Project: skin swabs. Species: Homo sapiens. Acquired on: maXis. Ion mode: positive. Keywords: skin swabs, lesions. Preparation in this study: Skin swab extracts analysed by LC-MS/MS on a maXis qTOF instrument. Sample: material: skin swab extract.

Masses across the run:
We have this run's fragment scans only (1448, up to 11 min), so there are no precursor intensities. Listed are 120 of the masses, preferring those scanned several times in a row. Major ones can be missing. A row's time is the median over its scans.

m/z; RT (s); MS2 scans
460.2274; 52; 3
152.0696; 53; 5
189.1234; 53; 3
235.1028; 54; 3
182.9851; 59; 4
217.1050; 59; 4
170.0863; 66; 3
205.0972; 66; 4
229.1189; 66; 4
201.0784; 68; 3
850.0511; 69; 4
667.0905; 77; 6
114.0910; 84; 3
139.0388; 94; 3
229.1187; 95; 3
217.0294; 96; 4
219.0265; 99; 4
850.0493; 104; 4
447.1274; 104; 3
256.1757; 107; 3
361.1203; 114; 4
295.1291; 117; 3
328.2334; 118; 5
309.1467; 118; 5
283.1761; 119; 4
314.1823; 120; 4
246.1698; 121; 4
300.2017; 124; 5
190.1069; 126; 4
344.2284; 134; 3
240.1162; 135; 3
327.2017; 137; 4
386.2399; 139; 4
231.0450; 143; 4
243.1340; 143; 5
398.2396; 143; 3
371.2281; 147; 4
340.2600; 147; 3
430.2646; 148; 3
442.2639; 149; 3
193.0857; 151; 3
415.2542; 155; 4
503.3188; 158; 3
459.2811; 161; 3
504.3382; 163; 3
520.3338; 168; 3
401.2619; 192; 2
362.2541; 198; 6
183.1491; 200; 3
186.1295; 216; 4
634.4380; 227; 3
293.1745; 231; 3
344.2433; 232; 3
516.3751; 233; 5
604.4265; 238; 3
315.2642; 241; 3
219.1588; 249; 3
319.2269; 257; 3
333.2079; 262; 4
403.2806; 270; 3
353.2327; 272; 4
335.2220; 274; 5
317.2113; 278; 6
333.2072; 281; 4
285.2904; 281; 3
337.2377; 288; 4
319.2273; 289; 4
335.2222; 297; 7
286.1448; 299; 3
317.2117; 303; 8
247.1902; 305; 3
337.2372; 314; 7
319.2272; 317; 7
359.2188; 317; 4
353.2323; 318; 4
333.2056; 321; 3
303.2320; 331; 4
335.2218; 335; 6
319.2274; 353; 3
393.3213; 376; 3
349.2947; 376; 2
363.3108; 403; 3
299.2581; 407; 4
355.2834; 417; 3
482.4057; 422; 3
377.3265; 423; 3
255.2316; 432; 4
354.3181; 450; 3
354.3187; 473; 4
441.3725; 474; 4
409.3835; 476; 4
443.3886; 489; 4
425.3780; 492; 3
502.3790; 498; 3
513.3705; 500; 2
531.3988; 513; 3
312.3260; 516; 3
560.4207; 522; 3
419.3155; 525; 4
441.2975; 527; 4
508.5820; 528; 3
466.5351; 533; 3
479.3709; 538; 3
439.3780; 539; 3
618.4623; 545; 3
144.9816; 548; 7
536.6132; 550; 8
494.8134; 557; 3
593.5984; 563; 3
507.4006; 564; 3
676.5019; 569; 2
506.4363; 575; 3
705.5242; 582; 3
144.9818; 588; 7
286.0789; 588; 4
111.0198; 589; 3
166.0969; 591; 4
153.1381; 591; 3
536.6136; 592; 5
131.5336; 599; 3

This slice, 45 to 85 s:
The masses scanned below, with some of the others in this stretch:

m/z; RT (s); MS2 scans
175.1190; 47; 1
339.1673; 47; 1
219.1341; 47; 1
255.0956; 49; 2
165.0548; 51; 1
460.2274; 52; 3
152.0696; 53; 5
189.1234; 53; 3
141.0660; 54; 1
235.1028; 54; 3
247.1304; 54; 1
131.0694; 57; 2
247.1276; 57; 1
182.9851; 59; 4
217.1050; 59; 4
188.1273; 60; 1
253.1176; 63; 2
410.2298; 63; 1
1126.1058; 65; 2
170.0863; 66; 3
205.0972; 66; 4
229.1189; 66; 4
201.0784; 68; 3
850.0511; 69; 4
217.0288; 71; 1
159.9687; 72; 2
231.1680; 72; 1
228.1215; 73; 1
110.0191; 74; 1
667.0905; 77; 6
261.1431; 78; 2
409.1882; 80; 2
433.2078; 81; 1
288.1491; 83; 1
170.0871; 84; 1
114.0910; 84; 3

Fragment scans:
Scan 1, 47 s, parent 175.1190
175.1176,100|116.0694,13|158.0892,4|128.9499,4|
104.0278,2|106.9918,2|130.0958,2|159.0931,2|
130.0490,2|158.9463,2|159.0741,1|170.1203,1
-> Tentatively Arginine, NC(N)=NCCCC(N)C(=O)O (C6H14N4O2, [M+H]+).

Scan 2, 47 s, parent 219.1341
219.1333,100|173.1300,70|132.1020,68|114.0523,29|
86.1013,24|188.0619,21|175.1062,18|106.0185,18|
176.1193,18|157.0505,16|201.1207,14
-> C9H19N2O4+; most likely C9H18N2O4 as [M+H]+. No structure assigned. Estimated probability 0.88. Likely class: Carboxylic acids and derivatives. A better scan would help confirm this.
Assigned peaks:
  219.1333 = precursor
  201.1207 = C9H17N2O3+ (loss of H2O)
  175.1062 = C7H15N2O3+ (loss of C2H4O)
  173.1300 = C8H17N2O2+ (loss of CH2O2)
  132.1020 = C6H14NO2+ (loss of C3H5NO2)
Structure candidates for C9H18N2O4 [M+H]+, most likely first:
  Serylleucine, CC(C)CC(NC(=O)C(N)CO)C(=O)O 0.29
  CC(C)CC(NC(=O)C(O)CN)C(=O)O 0.06
  other 0.65

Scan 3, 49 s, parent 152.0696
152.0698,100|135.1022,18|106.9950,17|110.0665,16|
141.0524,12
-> Ion formula probably C8H10NO2+.

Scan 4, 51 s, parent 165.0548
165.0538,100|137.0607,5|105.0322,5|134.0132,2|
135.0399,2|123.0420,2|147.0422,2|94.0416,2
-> Composition C9H9O3+; not identified further. Estimated probability 0.98.
Assigned peaks:
  165.0538 = precursor
  147.0422 = C9H7O2+ (loss of H2O)
  137.0607 = C8H9O2+ (loss of CO)
  123.0420 = C7H7O2+ (loss of C2H2O)
  105.0322 = C7H5O+ (loss of C2H4O2)

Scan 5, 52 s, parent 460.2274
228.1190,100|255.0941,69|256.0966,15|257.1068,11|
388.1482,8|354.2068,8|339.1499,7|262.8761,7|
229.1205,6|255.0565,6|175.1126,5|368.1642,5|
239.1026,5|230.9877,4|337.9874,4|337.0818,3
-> Tentative formulas, best first: C24H34N3O4S+, score 0.09. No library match.

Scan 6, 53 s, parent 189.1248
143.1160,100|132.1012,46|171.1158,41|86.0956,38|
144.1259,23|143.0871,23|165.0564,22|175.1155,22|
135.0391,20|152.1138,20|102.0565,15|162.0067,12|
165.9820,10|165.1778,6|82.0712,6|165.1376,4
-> Likely Gly-Leu, CC(C)CC(NC(=O)CN)C(=O)O or a close isomer (C8H16N2O3, [M+H]+). Estimated probability 0.73. Likely class: Carboxylic acids and derivatives. A better scan would help confirm this.
Assigned peaks:
  143.1160 = C7H15N2O+ (loss of CH2O2)
  132.1012 = C6H14NO2+ (loss of C2H3NO)
  102.0565 = C4H8NO2+ (loss of C4H9NO)
  86.0956 = C5H12N+

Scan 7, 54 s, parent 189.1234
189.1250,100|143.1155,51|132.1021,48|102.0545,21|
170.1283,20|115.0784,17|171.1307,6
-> Tentatively Gly-Leu, CC(C)CC(NC(=O)CN)C(=O)O or a related isomer (C8H16N2O3, [M+H]+).

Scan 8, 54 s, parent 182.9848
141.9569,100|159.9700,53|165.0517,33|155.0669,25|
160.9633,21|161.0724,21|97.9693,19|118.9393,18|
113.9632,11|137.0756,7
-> Likely inorganic or metal-containing ion. Estimated probability 0.80.

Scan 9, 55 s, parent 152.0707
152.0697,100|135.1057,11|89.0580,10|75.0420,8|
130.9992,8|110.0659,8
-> Ion formula probably C8H10NO2+.

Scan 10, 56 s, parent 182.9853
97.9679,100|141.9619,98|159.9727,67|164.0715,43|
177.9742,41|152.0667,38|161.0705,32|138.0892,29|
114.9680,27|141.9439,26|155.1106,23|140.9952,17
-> Likely inorganic or metal-containing ion. A better scan would help confirm this. Estimated probability 0.77.

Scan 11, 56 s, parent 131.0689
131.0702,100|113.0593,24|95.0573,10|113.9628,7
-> Ion formula probably C6H11O3+. Estimated probability 0.72.
Assigned peaks:
  131.0702 = precursor
  113.0593 = C6H9O2+ (loss of H2O)

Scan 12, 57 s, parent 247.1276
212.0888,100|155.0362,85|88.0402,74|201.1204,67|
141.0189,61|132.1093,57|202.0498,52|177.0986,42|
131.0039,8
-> Precursor loses H2O + NH3 to 212.0888, CH2O2 to 201.1204. Fragments with one fitting formula: 88.0402 C3H6NO2+. No confident formula. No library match.

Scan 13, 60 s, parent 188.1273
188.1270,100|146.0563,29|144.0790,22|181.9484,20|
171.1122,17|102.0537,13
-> Ion formula probably C9H18NO3+. A better scan would help confirm this.

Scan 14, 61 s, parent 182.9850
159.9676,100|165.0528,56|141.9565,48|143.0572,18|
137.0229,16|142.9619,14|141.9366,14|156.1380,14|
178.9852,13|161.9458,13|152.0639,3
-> Likely inorganic or metal-containing ion. A better scan would help confirm this. Estimated probability 0.77.

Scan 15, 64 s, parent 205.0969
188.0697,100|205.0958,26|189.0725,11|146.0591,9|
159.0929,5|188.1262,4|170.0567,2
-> Level 2: Tryptophan | C11H12N2O2 | [M+H]+ | NC(Cc1c[nH]c2ccccc12)C(=O)O The isomer O=C(O)CNCc1c[nH]c2ccccc12 fits about as well. (Indoles and derivatives).
Assigned peaks:
  205.0958 = precursor
  188.0697 = C11H10NO2+ (loss of NH3)
  159.0929 = C10H11N2+ (loss of CH2O2)
  146.0591 = C9H8NO+ (loss of C2H5NO)

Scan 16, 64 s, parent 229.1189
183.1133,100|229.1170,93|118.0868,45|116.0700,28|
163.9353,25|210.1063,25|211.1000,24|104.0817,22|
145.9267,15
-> Tentatively Pyroglutamylvaline, CC(C)C(NC(=O)C1CCC(=O)N1)C(=O)O or a related isomer (C10H16N2O4, [M+H]+). Estimated probability 0.55. Likely class: Carboxylic acids and derivatives.
Assigned peaks:
  229.1170 = precursor
  183.1133 = C9H15N2O2+ (loss of CH2O2)
  118.0868 = C5H12NO2+
  116.0700 = C5H10NO2+
Structure candidates for C10H16N2O4 [M+H]+, most likely first:
  Pyroglutamylvaline, CC(C)C(NC(=O)C1CCC(=O)N1)C(=O)O 0.19
  other 0.81

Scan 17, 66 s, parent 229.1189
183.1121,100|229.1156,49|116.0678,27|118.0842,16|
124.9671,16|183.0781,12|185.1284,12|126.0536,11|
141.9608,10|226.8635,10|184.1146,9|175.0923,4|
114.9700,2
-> C10H17N2O4+; most likely C10H16N2O4 as [M+H]+. No structure assigned. Estimated probability 0.82. Likely class: Carboxylic acids and derivatives. A better scan would help confirm this.
Assigned peaks:
  229.1156 = precursor
  185.1284 = C9H17N2O2+ (loss of CO2)
  183.1121 = C9H15N2O2+ (loss of CH2O2)
  183.0781 = C8H11N2O3+ (loss of C2H6O)
  126.0536 = C6H8NO2+
Structure candidates for C10H16N2O4 [M+H]+, most likely first:
  Pyroglutamylvaline, CC(C)C(NC(=O)C1CCC(=O)N1)C(=O)O 0.24
  other 0.76

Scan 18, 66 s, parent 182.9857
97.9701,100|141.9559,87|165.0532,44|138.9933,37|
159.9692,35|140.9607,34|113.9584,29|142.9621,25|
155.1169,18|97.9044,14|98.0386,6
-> Likely inorganic or metal-containing ion. Estimated probability 0.80.

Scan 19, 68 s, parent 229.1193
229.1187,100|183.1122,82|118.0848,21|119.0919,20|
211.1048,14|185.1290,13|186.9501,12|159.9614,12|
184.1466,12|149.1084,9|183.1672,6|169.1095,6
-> Ion formula probably C10H17N2O4+. Estimated probability 0.52.
Assigned peaks:
  229.1187 = precursor
  185.1290 = C9H17N2O2+ (loss of CO2)
  183.1122 = C9H15N2O2+ (loss of CH2O2)
  149.1084 = C9H13N2+ (loss of CH4O4)
  118.0848 = C5H12NO2+
Structure candidates for C10H16N2O4 [M+H]+, most likely first:
  Pyroglutamylvaline, CC(C)C(NC(=O)C1CCC(=O)N1)C(=O)O 0.49
  other 0.51

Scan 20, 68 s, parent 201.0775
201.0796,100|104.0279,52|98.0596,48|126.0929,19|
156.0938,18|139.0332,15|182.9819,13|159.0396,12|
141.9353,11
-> Tentative formulas, best first: C9H14ClN2O+, score 0.08. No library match.

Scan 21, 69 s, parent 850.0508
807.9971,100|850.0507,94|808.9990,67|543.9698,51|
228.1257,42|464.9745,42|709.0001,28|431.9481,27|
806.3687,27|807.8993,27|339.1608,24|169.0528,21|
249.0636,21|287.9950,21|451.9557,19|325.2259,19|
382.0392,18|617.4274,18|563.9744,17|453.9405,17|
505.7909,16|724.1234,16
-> Precursor loses C3H6 to 807.9971. No confident formula. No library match.

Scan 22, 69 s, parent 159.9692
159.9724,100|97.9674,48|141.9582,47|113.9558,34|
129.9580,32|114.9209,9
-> Precursor loses H2O to 141.9582, CH2O to 129.9580. No confident formula. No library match.

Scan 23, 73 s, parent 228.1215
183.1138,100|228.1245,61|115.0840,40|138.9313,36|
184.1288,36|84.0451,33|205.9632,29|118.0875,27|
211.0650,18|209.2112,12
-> Fragments with one fitting formula: 118.0875 C5H12NO2+, 84.0451 C4H6NO+. Commonly read as 84.0451 (glutamate or glutamine fragment), though other structures fit. No confident formula. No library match.

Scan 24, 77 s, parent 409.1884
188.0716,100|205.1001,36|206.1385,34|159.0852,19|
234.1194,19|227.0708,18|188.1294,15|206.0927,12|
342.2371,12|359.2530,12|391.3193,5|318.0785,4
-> C22H25N4O4+; most likely C22H24N4O4 as [M+H]+. No structure assigned. Estimated probability 0.75.
Assigned peaks:
  227.0708 = C14H11O3+
  206.0927 = C10H12N3O2+
  205.1001 = C16H13+
  188.1294 = C9H18NO3+
  188.0716 = C11H10NO2+

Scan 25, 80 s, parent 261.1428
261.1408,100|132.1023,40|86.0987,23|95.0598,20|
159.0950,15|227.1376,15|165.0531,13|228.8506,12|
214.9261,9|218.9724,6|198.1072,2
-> Composition C11H21N2O5+; not identified further. A better scan would help confirm this.

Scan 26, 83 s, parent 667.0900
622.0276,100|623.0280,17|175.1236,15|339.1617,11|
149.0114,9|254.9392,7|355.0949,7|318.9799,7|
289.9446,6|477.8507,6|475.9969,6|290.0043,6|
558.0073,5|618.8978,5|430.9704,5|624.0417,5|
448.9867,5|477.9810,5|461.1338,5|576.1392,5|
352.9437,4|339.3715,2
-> Precursor loses C2H7N to 622.0276. No confident formula. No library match.

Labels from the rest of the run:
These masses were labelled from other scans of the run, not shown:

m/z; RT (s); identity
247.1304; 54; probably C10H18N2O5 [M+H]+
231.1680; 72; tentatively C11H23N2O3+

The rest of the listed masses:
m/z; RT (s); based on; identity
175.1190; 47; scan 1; tentatively Arginine, C6H14N4O2 [M+H]+
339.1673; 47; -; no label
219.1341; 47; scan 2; probably C9H18N2O4 [M+H]+
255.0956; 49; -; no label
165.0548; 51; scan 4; C9H9O3+
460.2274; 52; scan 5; no label
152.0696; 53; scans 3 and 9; tentatively C8H10NO2+
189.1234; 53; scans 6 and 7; likely Gly-Leu or an isomer, C8H16N2O3 [M+H]+
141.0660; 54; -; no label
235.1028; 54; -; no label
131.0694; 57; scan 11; tentatively C6H11O3+
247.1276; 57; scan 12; no label
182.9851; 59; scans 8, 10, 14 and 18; probably an inorganic or metal-containing ion
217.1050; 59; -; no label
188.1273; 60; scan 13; tentatively C9H18NO3+
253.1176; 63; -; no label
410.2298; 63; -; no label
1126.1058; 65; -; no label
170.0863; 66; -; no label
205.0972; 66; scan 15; putatively Tryptophan or an isomer, C11H12N2O2 [M+H]+
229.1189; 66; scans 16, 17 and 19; tentatively Pyroglutamylvaline or an isomer, C10H16N2O4 [M+H]+
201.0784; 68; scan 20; no label
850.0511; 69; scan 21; no label
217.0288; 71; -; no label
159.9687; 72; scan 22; no label
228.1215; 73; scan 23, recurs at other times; no label (perhaps background, or a peak's tail)
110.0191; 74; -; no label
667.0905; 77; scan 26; no label
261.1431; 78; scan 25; probably C11H21N2O5+
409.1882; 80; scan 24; probably C22H24N4O4 [M+H]+
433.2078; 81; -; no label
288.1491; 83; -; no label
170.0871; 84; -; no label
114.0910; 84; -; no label